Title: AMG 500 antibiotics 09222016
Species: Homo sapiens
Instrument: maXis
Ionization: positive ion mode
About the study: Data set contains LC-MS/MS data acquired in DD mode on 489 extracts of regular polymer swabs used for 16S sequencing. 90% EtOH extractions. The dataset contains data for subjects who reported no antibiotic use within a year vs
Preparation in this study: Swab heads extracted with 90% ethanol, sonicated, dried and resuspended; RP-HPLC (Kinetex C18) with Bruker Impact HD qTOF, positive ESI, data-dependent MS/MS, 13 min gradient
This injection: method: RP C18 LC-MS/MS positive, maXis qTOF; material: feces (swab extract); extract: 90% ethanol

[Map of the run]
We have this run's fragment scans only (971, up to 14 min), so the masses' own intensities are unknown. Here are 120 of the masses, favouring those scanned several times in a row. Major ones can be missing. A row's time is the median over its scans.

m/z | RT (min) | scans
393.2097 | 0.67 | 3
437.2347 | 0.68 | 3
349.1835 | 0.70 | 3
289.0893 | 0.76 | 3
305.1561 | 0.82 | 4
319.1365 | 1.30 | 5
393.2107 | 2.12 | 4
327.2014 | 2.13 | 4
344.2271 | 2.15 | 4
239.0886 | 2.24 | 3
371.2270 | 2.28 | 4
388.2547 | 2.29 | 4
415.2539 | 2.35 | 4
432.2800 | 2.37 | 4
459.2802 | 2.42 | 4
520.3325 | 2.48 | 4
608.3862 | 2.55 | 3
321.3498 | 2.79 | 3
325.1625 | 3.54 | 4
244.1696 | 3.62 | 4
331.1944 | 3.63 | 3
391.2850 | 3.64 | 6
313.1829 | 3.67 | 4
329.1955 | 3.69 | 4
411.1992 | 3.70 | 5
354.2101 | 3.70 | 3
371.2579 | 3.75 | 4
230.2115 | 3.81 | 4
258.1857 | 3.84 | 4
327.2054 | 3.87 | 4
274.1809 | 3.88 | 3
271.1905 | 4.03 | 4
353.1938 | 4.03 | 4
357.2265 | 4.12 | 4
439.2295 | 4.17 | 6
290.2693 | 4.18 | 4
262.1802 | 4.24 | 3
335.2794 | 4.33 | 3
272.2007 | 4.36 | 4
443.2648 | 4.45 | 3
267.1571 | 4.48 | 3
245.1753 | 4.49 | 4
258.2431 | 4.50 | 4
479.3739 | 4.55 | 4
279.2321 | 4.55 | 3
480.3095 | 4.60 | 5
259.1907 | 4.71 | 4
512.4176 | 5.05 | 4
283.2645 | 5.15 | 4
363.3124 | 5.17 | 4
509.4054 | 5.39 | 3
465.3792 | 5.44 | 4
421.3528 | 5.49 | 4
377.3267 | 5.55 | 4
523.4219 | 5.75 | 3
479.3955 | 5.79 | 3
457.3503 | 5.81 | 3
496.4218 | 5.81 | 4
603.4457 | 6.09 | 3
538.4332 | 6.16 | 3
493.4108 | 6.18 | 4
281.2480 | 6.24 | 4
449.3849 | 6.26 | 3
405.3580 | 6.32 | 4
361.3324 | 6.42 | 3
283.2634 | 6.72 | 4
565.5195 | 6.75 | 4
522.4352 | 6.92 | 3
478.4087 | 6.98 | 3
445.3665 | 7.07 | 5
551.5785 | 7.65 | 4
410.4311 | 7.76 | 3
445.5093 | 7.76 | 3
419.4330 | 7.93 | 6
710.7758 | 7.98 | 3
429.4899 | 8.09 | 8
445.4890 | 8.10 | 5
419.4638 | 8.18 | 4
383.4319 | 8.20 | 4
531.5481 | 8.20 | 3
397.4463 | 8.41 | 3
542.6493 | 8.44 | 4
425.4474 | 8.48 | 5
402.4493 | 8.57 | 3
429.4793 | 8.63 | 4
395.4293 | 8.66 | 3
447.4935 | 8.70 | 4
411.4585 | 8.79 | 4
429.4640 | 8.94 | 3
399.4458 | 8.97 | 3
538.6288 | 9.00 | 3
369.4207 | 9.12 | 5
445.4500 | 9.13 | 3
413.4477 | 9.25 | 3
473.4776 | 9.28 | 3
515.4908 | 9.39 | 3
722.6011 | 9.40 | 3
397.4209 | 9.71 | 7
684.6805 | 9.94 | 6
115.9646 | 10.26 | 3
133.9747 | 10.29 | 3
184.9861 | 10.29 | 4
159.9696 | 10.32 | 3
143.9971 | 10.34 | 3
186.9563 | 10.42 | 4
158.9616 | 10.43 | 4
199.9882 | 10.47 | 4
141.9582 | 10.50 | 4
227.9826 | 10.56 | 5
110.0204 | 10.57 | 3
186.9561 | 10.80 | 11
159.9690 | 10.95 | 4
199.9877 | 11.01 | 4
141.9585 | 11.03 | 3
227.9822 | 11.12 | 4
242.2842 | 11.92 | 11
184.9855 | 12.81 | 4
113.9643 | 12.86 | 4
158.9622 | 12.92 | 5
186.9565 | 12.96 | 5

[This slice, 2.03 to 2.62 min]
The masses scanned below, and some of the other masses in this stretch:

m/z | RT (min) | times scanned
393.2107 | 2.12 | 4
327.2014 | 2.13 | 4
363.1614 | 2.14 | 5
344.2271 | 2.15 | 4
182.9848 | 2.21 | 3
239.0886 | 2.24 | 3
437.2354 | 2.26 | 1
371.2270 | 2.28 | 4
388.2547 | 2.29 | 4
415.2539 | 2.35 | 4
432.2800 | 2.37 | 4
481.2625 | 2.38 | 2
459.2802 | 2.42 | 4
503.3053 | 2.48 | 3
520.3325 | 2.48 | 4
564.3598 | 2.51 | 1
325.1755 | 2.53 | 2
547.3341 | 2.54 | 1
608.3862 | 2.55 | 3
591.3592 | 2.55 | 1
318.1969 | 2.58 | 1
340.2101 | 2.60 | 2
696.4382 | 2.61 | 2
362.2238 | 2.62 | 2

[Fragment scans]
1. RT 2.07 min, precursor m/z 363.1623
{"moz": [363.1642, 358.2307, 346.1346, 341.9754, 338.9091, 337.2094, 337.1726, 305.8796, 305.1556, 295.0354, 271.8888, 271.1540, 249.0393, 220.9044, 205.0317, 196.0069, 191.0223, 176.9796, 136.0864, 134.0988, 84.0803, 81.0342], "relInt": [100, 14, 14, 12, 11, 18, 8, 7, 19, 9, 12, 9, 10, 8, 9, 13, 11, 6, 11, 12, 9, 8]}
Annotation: Neutral losses: NH3 to 346.1346. Low-mass fragments fit 136.0864 C7H10N3+, 84.0803 C5H10N+, 81.0342 C5H5O+. Possible markers: 84.0803 (lysine or pipecolate immonium).

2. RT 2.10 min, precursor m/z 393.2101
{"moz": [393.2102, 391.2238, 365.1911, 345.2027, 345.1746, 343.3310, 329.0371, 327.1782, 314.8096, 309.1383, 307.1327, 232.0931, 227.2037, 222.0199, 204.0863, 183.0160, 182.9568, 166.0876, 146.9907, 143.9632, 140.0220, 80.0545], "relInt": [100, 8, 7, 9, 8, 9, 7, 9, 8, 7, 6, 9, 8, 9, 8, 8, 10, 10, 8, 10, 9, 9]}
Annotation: Best ion formula, uncertain: C16H34NaO9+. This ion alone may not settle the call.

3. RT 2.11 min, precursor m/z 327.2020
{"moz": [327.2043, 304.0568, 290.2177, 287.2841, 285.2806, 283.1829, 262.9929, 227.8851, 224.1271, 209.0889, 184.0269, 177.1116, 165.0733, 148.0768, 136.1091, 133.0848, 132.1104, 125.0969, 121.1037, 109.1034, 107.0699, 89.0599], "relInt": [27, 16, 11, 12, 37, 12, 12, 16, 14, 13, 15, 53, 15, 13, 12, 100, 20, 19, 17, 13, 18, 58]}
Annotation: [M+H]+ of C14H30O8; best candidate, uncertain: heptaethylene glycol, OCCOCCOCCOCCOCCOCCOCCO.

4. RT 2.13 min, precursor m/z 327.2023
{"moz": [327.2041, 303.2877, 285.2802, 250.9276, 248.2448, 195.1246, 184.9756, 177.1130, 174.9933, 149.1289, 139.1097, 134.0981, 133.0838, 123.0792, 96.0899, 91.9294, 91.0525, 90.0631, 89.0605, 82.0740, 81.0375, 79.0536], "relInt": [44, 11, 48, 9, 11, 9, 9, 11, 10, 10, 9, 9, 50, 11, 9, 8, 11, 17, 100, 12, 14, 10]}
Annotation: [M+H]+ of C14H30O8; best candidate, uncertain: heptaethylene glycol, OCCOCCOCCOCCOCCOCCOCCO. Much of the strong signal is not assigned to this ion.

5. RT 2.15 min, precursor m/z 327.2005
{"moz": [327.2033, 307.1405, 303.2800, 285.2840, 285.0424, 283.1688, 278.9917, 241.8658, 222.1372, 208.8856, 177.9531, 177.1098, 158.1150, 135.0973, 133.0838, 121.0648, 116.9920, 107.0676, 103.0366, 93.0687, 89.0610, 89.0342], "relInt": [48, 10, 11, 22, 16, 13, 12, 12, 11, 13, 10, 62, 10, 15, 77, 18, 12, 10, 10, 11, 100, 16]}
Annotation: Best ion formula, uncertain: C14H31O8+. Much of the strong signal is not assigned to this ion.

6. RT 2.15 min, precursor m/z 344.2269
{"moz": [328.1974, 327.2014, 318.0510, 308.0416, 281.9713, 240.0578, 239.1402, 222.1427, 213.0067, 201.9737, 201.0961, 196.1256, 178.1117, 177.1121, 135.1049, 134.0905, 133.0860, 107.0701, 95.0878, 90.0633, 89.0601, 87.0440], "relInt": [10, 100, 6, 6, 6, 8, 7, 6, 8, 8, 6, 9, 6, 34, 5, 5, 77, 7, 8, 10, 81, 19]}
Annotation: Comes out with scan 3, and the two masses fit one molecule, C14H30O8, as [M+H]+ there and [M+NH4]+ here. [M+NH4]+ of C14H30O8; best candidate, uncertain: heptaethylene glycol, OCCOCCOCCOCCOCCOCCOCCO. (p = 0.51). Class: Organooxygen compounds.
Peak assignments:
  m/z 87.0440 C4H7O2+
  m/z 89.0601 C4H9O2+
  m/z 107.0701 C4H11O3+
  m/z 133.0860 C6H13O3+
  m/z 177.1121 C8H17O4+
  m/z 327.2014 C14H31O8+ (loss of NH3)
  m/z 328.1974 C13H30NO8+ (loss of CH4)
Chance of each structure for C14H30O8 [M+NH4]+:
  0.51 heptaethylene glycol, OCCOCCOCCOCCOCCOCCOCCO
  0.49 something else

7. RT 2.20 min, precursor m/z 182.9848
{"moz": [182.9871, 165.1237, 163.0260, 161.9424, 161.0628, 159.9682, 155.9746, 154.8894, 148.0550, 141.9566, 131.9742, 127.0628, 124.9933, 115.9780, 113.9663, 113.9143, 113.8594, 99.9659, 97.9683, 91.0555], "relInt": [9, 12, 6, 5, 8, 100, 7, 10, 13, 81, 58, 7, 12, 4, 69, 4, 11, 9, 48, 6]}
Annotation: Likely inorganic or metal-containing ion. (p = 0.80)

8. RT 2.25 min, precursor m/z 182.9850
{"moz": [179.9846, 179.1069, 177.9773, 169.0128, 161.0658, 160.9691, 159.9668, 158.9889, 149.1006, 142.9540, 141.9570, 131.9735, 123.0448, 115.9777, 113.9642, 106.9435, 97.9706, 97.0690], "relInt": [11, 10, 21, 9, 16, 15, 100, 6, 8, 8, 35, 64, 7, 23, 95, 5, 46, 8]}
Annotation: Likely inorganic or metal-containing ion. (p = 0.80)

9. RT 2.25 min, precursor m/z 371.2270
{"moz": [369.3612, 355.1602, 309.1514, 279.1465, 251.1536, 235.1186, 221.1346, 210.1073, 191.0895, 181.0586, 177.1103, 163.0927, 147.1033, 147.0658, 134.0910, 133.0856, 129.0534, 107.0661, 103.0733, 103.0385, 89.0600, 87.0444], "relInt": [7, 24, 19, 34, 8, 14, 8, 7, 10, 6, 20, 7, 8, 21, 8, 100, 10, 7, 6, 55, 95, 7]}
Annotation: Best ion formula, uncertain: C16H35O9+. This scan alone may not settle the call. (p = 0.85).
Peak assignments:
  m/z 87.0444 C4H7O2+
  m/z 89.0600 C4H9O2+
  m/z 103.0385 C4H7O3+
  m/z 133.0856 C6H13O3+
  m/z 147.0658 C6H11O4+

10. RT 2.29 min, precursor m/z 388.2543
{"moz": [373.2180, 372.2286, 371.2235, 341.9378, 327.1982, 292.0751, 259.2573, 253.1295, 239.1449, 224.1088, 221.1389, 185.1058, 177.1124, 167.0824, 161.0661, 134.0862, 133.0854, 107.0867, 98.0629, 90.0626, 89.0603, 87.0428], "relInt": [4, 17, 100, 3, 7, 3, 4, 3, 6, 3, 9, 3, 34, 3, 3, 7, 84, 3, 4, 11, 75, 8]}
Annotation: Best ion formula, uncertain: C16H38NO9+. This scan alone may not settle the call. (p = 0.74).
Peak assignments:
  m/z 89.0603 C4H9O2+
  m/z 133.0854 C6H13O3+
  m/z 177.1124 C8H17O4+

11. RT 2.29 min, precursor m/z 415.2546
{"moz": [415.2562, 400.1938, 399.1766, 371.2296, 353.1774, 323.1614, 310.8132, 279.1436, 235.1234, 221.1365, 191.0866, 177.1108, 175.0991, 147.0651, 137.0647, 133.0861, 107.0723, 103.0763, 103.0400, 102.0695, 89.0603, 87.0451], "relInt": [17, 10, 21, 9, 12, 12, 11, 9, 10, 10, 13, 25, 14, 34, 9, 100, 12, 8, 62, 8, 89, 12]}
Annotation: [M+H]+ of C18H38O10, probably Nonaethylene glycol, OCCOCCOCCOCCOCCOCCOCCOCCOCCO. (p = 0.82). Class: Organooxygen compounds.
Peak assignments:
  m/z 89.0603 C4H9O2+
  m/z 103.0763 C5H11O2+
  m/z 133.0861 C6H13O3+
  m/z 147.0651 C6H11O4+
  m/z 177.1108 C8H17O4+
  m/z 191.0866 C15H11+
  m/z 371.2296 C16H35O9+ (loss of C2H4O)
  m/z 415.2562 C18H39O10+ precursor
Chance of each structure for C18H38O10 [M+H]+:
  0.82 Nonaethylene glycol, OCCOCCOCCOCCOCCOCCOCCOCCOCCO
  0.06 COCOCOCCCOCOCCCOCOCCCOCCOCCO
  0.04 OCCOCCOCCOCC(COCCO)COCCOCCOCCO
  0.08 something else

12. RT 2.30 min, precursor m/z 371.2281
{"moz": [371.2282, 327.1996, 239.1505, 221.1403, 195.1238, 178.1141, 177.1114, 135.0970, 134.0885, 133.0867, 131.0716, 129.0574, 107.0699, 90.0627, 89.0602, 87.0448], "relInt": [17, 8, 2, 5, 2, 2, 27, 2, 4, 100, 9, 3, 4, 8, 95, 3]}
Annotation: [M+H]+ of C16H34O9, probably Octaethylene glycol, OCCOCCOCCOCCOCCOCCOCCOCCO. (p = 0.90). Class: Organooxygen compounds.
Peak assignments:
  m/z 89.0602 C4H9O2+
  m/z 107.0699 C4H11O3+
  m/z 133.0867 C6H13O3+
  m/z 177.1114 C8H17O4+
  m/z 327.1996 C14H31O8+ (loss of C2H4O)
  m/z 371.2282 C16H35O9+ precursor
Chance of each structure for C16H34O9 [M+H]+:
  0.90 Octaethylene glycol, OCCOCCOCCOCCOCCOCCOCCOCCO
  0.10 something else

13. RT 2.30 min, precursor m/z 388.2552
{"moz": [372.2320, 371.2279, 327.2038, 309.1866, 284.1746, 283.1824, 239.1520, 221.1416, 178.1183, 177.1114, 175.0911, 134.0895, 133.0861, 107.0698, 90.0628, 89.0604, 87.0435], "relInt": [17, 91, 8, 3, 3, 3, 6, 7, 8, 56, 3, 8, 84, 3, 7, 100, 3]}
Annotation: Appears at about the same time as scan 12, and the two masses fit one molecule, C16H34O9, as [M+H]+ there and [M+NH4]+ here. [M+NH4]+ of C16H34O9, probably Octaethylene glycol, OCCOCCOCCOCCOCCOCCOCCOCCO. (p = 0.89). Class: Organooxygen compounds.
Peak assignments:
  m/z 89.0604 C4H9O2+
  m/z 133.0861 C6H13O3+
  m/z 177.1114 C8H17O4+
  m/z 371.2279 C16H35O9+ (loss of NH3)
Chance of each structure for C16H34O9 [M+NH4]+:
  0.89 Octaethylene glycol, OCCOCCOCCOCCOCCOCCOCCOCCO
  0.11 something else

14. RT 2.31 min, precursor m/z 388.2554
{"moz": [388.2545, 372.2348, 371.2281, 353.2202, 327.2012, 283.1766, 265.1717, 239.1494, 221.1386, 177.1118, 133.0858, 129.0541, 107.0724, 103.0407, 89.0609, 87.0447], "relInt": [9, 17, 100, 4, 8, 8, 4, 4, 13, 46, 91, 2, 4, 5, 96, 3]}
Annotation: Comes out with scan 12, and the two masses fit one molecule, C16H34O9, as [M+H]+ there and [M+NH4]+ here. [M+NH4]+ of C16H34O9, probably Octaethylene glycol, OCCOCCOCCOCCOCCOCCOCCOCCO. (p = 0.90). Class: Organooxygen compounds.
Peak assignments:
  m/z 133.0858 C6H13O3+
  m/z 177.1118 C8H17O4+
  m/z 283.1766 C12H27O7+
  m/z 327.2012 C14H31O8+ (loss of C2H7NO)
  m/z 371.2281 C16H35O9+ (loss of NH3)
  m/z 388.2545 C16H38NO9+ precursor
Chance of each structure for C16H34O9 [M+NH4]+:
  0.90 Octaethylene glycol, OCCOCCOCCOCCOCCOCCOCCOCCO
  0.10 something else

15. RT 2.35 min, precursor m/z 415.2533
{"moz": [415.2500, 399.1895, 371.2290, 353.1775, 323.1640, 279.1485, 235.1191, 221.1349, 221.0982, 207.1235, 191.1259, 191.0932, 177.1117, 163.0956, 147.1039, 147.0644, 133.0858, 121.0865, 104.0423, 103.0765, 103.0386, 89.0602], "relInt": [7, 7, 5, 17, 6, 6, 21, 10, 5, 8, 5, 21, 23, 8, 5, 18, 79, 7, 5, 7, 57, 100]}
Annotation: Likely Nonaethylene glycol, OCCOCCOCCOCCOCCOCCOCCOCCOCCO or a close isomer (C18H38O10, [M+H]+). (p = 0.75).
Peak assignments:
  m/z 89.0602 C4H9O2+
  m/z 103.0386 C4H7O3+
  m/z 121.0865 C5H13O3+
  m/z 133.0858 C6H13O3+
  m/z 147.0644 C6H11O4+
  m/z 163.0956 C7H15O4+
  m/z 177.1117 C8H17O4+
  m/z 207.1235 C9H19O5+
  m/z 371.2290 C16H35O9+ (loss of C2H4O)
  m/z 415.2500 C18H39O10+ precursor
Chance of each structure for C18H38O10 [M+H]+:
  0.38 Nonaethylene glycol, OCCOCCOCCOCCOCCOCCOCCOCCOCCO
  0.62 something else

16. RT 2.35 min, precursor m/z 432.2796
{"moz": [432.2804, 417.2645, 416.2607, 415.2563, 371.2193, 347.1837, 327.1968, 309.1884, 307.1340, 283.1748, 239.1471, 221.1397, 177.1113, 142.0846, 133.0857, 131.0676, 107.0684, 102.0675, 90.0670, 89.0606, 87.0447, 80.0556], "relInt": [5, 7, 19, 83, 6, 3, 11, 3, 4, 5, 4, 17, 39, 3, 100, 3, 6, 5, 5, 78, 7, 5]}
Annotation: Elutes with scan 11, and the two masses fit one molecule, C18H38O10, as [M+H]+ there and [M+NH4]+ here. [M+NH4]+ of C18H38O10, probably Nonaethylene glycol, OCCOCCOCCOCCOCCOCCOCCOCCOCCO. (p = 0.84). Class: Organooxygen compounds.
Peak assignments:
  m/z 87.0447 C4H7O2+
  m/z 89.0606 C4H9O2+
  m/z 133.0857 C6H13O3+
  m/z 177.1113 C8H17O4+
  m/z 221.1397 C13H19NO2+•
  m/z 283.1748 C12H27O7+
  m/z 432.2804 C18H42NO10+ precursor
Chance of each structure for C18H38O10 [M+NH4]+:
  0.84 Nonaethylene glycol, OCCOCCOCCOCCOCCOCCOCCOCCOCCO
  0.16 something else

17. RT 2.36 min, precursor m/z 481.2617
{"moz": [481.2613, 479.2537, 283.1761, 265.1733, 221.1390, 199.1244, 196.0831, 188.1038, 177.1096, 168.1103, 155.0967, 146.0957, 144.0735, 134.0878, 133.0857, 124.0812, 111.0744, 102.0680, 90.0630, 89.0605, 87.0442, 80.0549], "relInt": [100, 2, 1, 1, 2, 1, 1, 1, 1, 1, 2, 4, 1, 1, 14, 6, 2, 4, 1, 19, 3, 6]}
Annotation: [M+Na]+ of C20H42O11, probably decaethylene glycol, OCCOCCOCCOCCOCCOCCOCCOCCOCCOCCO. (p = 0.77). Class: Organooxygen compounds. This ion alone may not settle the call.
Peak assignments:
  m/z 87.0442 C4H7O2+
  m/z 89.0605 C4H9O2+
  m/z 133.0857 C6H13O3+
  m/z 221.1390 C10H21O5+
  m/z 283.1761 C12H27O7+
  m/z 481.2613 C20H42NaO11+ precursor

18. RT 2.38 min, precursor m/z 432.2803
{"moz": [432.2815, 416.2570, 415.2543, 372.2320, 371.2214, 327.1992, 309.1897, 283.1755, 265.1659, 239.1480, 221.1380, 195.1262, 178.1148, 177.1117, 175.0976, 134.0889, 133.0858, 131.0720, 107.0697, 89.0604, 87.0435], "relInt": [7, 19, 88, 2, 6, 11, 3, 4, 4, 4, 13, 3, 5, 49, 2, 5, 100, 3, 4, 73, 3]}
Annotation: Elutes with scan 11, and together they fit one molecule, C18H38O10, as [M+H]+ there and [M+NH4]+ here. [M+NH4]+ of C18H38O10, probably Nonaethylene glycol, OCCOCCOCCOCCOCCOCCOCCOCCOCCO. (p = 0.86). Class: Organooxygen compounds.
Peak assignments:
  m/z 89.0604 C4H9O2+
  m/z 107.0697 C4H11O3+
  m/z 133.0858 C6H13O3+
  m/z 177.1117 C8H17O4+
  m/z 221.1380 C10H21O5+
  m/z 239.1480 C10H23O6+
  m/z 327.1992 C14H31O8+
  m/z 415.2543 C18H39O10+ (loss of NH3)
  m/z 432.2815 C18H42NO10+ precursor
Chance of each structure for C18H38O10 [M+NH4]+:
  0.86 Nonaethylene glycol, OCCOCCOCCOCCOCCOCCOCCOCCOCCO
  0.14 something else

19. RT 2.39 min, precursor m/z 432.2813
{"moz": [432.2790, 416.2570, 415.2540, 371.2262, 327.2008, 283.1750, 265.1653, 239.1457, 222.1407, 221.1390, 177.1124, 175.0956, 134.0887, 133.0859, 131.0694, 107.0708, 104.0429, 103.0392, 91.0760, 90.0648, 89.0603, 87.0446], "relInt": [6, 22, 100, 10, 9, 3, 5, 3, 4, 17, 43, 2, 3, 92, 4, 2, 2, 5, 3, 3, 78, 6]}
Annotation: Comes out with scan 11, and the two masses fit one molecule, C18H38O10, as [M+H]+ there and [M+NH4]+ here. [M+NH4]+ of C18H38O10, probably Nonaethylene glycol, OCCOCCOCCOCCOCCOCCOCCOCCOCCO. (p = 0.85). Class: Organooxygen compounds.
Peak assignments:
  m/z 87.0446 C4H7O2+
  m/z 89.0603 C4H9O2+
  m/z 103.0392 C4H7O3+
  m/z 131.0694 C6H11O3+
  m/z 133.0859 C6H13O3+
  m/z 177.1124 C8H17O4+
  m/z 221.1390 C10H21O5+
  m/z 327.2008 C14H31O8+
  m/z 371.2262 C16H35O9+ (loss of C2H7NO)
  m/z 415.2540 C18H39O10+ (loss of NH3)
  m/z 432.2790 C18H42NO10+ precursor
Chance of each structure for C18H38O10 [M+NH4]+:
  0.85 Nonaethylene glycol, OCCOCCOCCOCCOCCOCCOCCOCCOCCO
  0.15 something else

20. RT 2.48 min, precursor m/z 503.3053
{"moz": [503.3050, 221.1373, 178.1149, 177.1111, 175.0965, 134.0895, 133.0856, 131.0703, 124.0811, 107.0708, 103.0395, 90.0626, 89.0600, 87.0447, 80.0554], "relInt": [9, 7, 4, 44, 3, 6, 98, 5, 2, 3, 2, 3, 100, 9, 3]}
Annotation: [M+H]+, C22H46O12, OCCOCCOCCOCCOCCOCCOCCOCCOCCOCCOCCO, undecaethylene glycol [level 2]. (Organic oxygen compounds > Organooxygen compounds).
Peak assignments:
  m/z 87.0447 C4H7O2+
  m/z 89.0600 C4H9O2+
  m/z 107.0708 C4H11O3+
  m/z 131.0703 C6H11O3+
  m/z 133.0856 C6H13O3+
  m/z 175.0965 C8H15O4+
  m/z 177.1111 C8H17O4+
  m/z 221.1373 C10H21O5+
  m/z 503.3050 C22H47O12+ precursor

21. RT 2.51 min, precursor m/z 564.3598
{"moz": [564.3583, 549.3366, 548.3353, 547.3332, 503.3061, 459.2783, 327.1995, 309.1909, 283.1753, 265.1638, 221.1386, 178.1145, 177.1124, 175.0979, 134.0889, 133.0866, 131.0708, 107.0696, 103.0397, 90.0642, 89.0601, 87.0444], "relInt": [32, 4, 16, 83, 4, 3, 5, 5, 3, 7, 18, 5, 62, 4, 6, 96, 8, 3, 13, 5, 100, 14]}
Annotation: Formula C24H50O13, ion [M+NH4]+. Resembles dodecaethylene glycol (OCCOCCOCCOCCOCCOCCOCCOCCOCCOCCOCCOCCO) but not peak for peak; possibly an isomer. Class: Organooxygen compounds.
Peak assignments:
  m/z 87.0444 C4H7O2+
  m/z 89.0601 C4H9O2+
  m/z 131.0708 C6H11O3+
  m/z 133.0866 C6H13O3+
  m/z 177.1124 C8H17O4+
  m/z 221.1386 C10H21O5+
  m/z 265.1638 C12H25O6+
  m/z 309.1909 C14H29O7+
  m/z 503.3061 C22H47O12+ (loss of C2H7NO)
  m/z 547.3332 C24H51O13+ (loss of NH3)
  m/z 564.3583 C24H54NO13+ precursor

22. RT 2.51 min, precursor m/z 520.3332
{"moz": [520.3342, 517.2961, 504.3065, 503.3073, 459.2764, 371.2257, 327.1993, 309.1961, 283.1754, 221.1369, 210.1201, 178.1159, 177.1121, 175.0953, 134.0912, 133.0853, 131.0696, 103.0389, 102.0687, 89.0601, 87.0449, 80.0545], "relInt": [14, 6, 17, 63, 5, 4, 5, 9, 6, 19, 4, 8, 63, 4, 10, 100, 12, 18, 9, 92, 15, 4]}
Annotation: Comes out with scan 20, and together they fit one molecule, C22H46O12, as [M+H]+ there and [M+NH4]+ here. Tentative: undecaethylene glycol (C22H46O12, [M+NH4]+), O(CCOCCOCCO)CCOCCOCCOCCOCCOCCOCCOCCO, or a close isomer. Compound class: Organic oxygen compounds > Organooxygen compounds.
Peak assignments:
  m/z 87.0449 C4H7O2+
  m/z 89.0601 C4H9O2+
  m/z 131.0696 C6H11O3+
  m/z 133.0853 C6H13O3+
  m/z 175.0953 C8H15O4+
  m/z 177.1121 C8H17O4+
  m/z 221.1369 C10H21O5+
  m/z 503.3073 C22H47O12+ (loss of NH3)
  m/z 520.3342 C22H50NO12+ precursor

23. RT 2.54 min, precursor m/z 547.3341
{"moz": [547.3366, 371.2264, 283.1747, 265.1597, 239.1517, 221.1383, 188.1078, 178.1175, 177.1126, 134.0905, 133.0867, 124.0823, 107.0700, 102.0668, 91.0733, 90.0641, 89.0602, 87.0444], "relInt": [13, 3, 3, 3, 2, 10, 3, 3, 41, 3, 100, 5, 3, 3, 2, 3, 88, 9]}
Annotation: Comes out with scan 21, and together they fit one molecule, C24H50O13, as [M+NH4]+ there and [M+H]+ here. So this ion is probably C24H51O13+.
Peak assignments:
  m/z 87.0444 C4H7O2+
  m/z 89.0602 C4H9O2+
  m/z 133.0867 C6H13O3+
  m/z 177.1126 C8H17O4+
  m/z 221.1383 C10H21O5+
  m/z 547.3366 C24H51O13+ precursor

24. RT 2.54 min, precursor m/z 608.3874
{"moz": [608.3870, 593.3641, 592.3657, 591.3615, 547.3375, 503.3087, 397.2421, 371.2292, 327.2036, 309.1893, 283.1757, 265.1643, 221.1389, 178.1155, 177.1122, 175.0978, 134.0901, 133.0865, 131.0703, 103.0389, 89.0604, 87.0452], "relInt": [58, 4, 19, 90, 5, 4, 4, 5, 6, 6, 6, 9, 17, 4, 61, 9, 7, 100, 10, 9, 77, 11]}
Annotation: Level 3: C26H54O14 | [M+NH4]+ | HO-PEG13-OH or isomer | OCCOCCOCCOCCOCCOCCOCCOCCOCCOCCOCCOCCOCCO.
Peak assignments:
  m/z 89.0604 C4H9O2+
  m/z 133.0865 C6H13O3+
  m/z 177.1122 C8H17O4+
  m/z 221.1389 C10H21O5+
  m/z 265.1643 C12H25O6+
  m/z 608.3870 C26H58NO14+ precursor

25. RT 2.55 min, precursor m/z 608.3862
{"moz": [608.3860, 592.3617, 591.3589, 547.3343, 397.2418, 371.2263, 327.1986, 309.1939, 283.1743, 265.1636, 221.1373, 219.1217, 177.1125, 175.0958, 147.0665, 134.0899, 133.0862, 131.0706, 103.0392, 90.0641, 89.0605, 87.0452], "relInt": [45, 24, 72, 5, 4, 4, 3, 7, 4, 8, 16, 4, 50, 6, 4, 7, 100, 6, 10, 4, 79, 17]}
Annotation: [M+NH4]+ of C26H54O14. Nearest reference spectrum HO-PEG13-OH, OCCOCCOCCOCCOCCOCCOCCOCCOCCOCCOCCOCCOCCO; the fit is partial, so an isomer is as likely.
Peak assignments:
  m/z 89.0605 C4H9O2+
  m/z 133.0862 C6H13O3+
  m/z 177.1125 C8H17O4+
  m/z 219.1217 C10H19O5+
  m/z 221.1373 C10H21O5+
  m/z 265.1636 C12H25O6+
  m/z 608.3860 C26H58NO14+ precursor

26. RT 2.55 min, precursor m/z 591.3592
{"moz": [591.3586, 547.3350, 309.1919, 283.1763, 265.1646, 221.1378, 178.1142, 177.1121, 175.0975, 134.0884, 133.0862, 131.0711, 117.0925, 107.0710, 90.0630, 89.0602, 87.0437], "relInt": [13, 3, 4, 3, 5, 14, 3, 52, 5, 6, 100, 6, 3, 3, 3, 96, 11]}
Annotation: Appears at about the same time as scan 24, and the two masses fit one molecule, C26H54O14, as [M+NH4]+ there and [M+H]+ here. Level 2: HO-PEG13-OH | C26H54O14 | [M+H]+ | OCCOCCOCCOCCOCCOCCOCCOCCOCCOCCOCCOCCOCCO.
Peak assignments:
  m/z 87.0437 C4H7O2+
  m/z 89.0602 C4H9O2+
  m/z 131.0711 C6H11O3+
  m/z 133.0862 C6H13O3+
  m/z 175.0975 C8H15O4+
  m/z 177.1121 C8H17O4+
  m/z 221.1378 C10H21O5+
  m/z 265.1646 C12H25O6+
  m/z 591.3586 C26H55O14+ precursor

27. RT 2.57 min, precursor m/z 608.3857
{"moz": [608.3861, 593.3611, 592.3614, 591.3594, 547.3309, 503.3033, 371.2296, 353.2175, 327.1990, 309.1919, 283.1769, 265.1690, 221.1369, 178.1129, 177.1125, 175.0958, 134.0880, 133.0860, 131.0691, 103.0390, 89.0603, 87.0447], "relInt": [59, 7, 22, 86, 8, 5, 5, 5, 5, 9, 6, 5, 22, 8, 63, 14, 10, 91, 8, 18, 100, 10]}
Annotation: Comes out with scan 26, and the two masses fit one molecule, C26H54O14, as [M+H]+ there and [M+NH4]+ here. [M+NH4]+ of C26H54O14. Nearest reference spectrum HO-PEG13-OH, OCCOCCOCCOCCOCCOCCOCCOCCOCCOCCOCCOCCOCCO; the fit is partial, so an isomer is as likely.
Peak assignments:
  m/z 87.0447 C4H7O2+
  m/z 89.0603 C4H9O2+
  m/z 133.0860 C6H13O3+
  m/z 177.1125 C8H17O4+
  m/z 221.1369 C10H21O5+
  m/z 309.1919 C14H29O7+
  m/z 608.3861 C26H58NO14+ precursor

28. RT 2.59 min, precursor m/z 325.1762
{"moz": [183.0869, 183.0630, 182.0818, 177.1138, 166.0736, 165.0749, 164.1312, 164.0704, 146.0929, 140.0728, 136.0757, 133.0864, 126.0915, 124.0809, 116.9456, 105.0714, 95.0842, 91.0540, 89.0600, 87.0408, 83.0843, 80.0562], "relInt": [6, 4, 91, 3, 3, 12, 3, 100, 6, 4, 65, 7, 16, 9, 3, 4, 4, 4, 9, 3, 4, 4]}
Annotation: Best ion formula, uncertain: C16H25N2O5+. This ion alone may not settle the call. (p = 0.63).
Peak assignments:
  m/z 89.0600 C4H9O2+
  m/z 126.0915 C7H12NO+
  m/z 133.0864 C6H13O3+
  m/z 136.0757 C8H10NO+
  m/z 164.0704 C9H10NO2+
  m/z 182.0818 C9H12NO3+

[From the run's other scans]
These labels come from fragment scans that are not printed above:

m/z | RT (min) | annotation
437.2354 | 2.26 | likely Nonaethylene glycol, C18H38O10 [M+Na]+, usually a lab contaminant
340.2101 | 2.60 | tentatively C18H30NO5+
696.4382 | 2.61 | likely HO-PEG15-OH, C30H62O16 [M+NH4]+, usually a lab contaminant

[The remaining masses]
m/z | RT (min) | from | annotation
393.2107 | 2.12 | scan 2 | tentatively C16H34NaO9+
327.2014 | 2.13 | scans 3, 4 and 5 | tentatively heptaethylene glycol, C14H30O8 [M+H]+, usually a lab contaminant
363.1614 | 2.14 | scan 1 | unlabelled
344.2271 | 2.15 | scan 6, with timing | probably [M+NH4]+ of the molecule that gives 327.2014 (tentatively heptaethylene glycol), usually a lab contaminant
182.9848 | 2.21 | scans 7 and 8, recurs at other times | probably an inorganic or metal-containing ion (perhaps background, or a peak's tail)
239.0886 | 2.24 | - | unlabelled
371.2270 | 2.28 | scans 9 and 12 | likely Octaethylene glycol, C16H34O9 [M+H]+, usually a lab contaminant
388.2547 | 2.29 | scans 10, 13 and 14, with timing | probably [M+NH4]+ of the molecule that gives 371.2270 (likely Octaethylene glycol), usually a lab contaminant
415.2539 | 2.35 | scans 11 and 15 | likely Nonaethylene glycol, C18H38O10 [M+H]+, usually a lab contaminant
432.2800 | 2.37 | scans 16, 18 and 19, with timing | probably [M+NH4]+ of the molecule that gives 415.2539 (likely Nonaethylene glycol), usually a lab contaminant
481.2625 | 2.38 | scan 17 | likely decaethylene glycol, C20H42O11 [M+Na]+, usually a lab contaminant
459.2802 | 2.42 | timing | probably [M+H]+ of the molecule that gives 481.2625 (likely decaethylene glycol), usually a lab contaminant
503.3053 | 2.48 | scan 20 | putatively undecaethylene glycol, C22H46O12 [M+H]+, usually a lab contaminant
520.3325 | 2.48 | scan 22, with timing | probably [M+NH4]+ of the molecule that gives 503.3053 (putatively undecaethylene glycol), usually a lab contaminant
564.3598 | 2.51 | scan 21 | tentatively dodecaethylene glycol or an isomer, C24H50O13 [M+NH4]+, usually a lab contaminant
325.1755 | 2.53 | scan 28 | tentatively C16H25N2O5+
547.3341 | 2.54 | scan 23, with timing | probably [M+H]+ of the molecule that gives 564.3598 (tentatively dodecaethylene glycol or an isomer), usually a lab contaminant
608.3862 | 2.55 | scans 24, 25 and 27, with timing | probably [M+NH4]+ of the molecule that gives 591.3592 (putatively HO-PEG13-OH), usually a lab contaminant
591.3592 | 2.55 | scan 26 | putatively HO-PEG13-OH, C26H54O14 [M+H]+, usually a lab contaminant
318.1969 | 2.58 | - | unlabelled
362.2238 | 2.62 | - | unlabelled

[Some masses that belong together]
- At 2.13 min, 2 masses probably come from one molecule, tentatively heptaethylene glycol (C14H30O8), usually a lab contaminant: 327.2014 [M+H]+ and 344.2271 [M+NH4]+.
- At 2.28 min, 2 masses probably come from one molecule, likely Octaethylene glycol (C16H34O9), usually a lab contaminant: 371.2270 [M+H]+ and 388.2547 [M+NH4]+.
- At 2.35 min, 2 masses probably come from one molecule, likely Nonaethylene glycol (C18H38O10), usually a lab contaminant: 415.2539 [M+H]+ and 432.2800 [M+NH4]+.
- At 2.38 min, 2 masses probably come from one molecule, likely decaethylene glycol (C20H42O11), usually a lab contaminant: 481.2625 [M+Na]+ and 459.2802 [M+H]+.
- At 2.48 min, 2 masses probably come from one molecule, putatively undecaethylene glycol (C22H46O12), usually a lab contaminant: 503.3053 [M+H]+ and 520.3325 [M+NH4]+.
- At 2.51 min, 2 masses probably come from one molecule, tentatively dodecaethylene glycol or an isomer (C24H50O13), usually a lab contaminant: 564.3598 [M+NH4]+ and 547.3341 [M+H]+.
- At 2.55 min, 2 masses probably come from one molecule, putatively HO-PEG13-OH (C26H54O14), usually a lab contaminant: 591.3592 [M+H]+ and 608.3862 [M+NH4]+.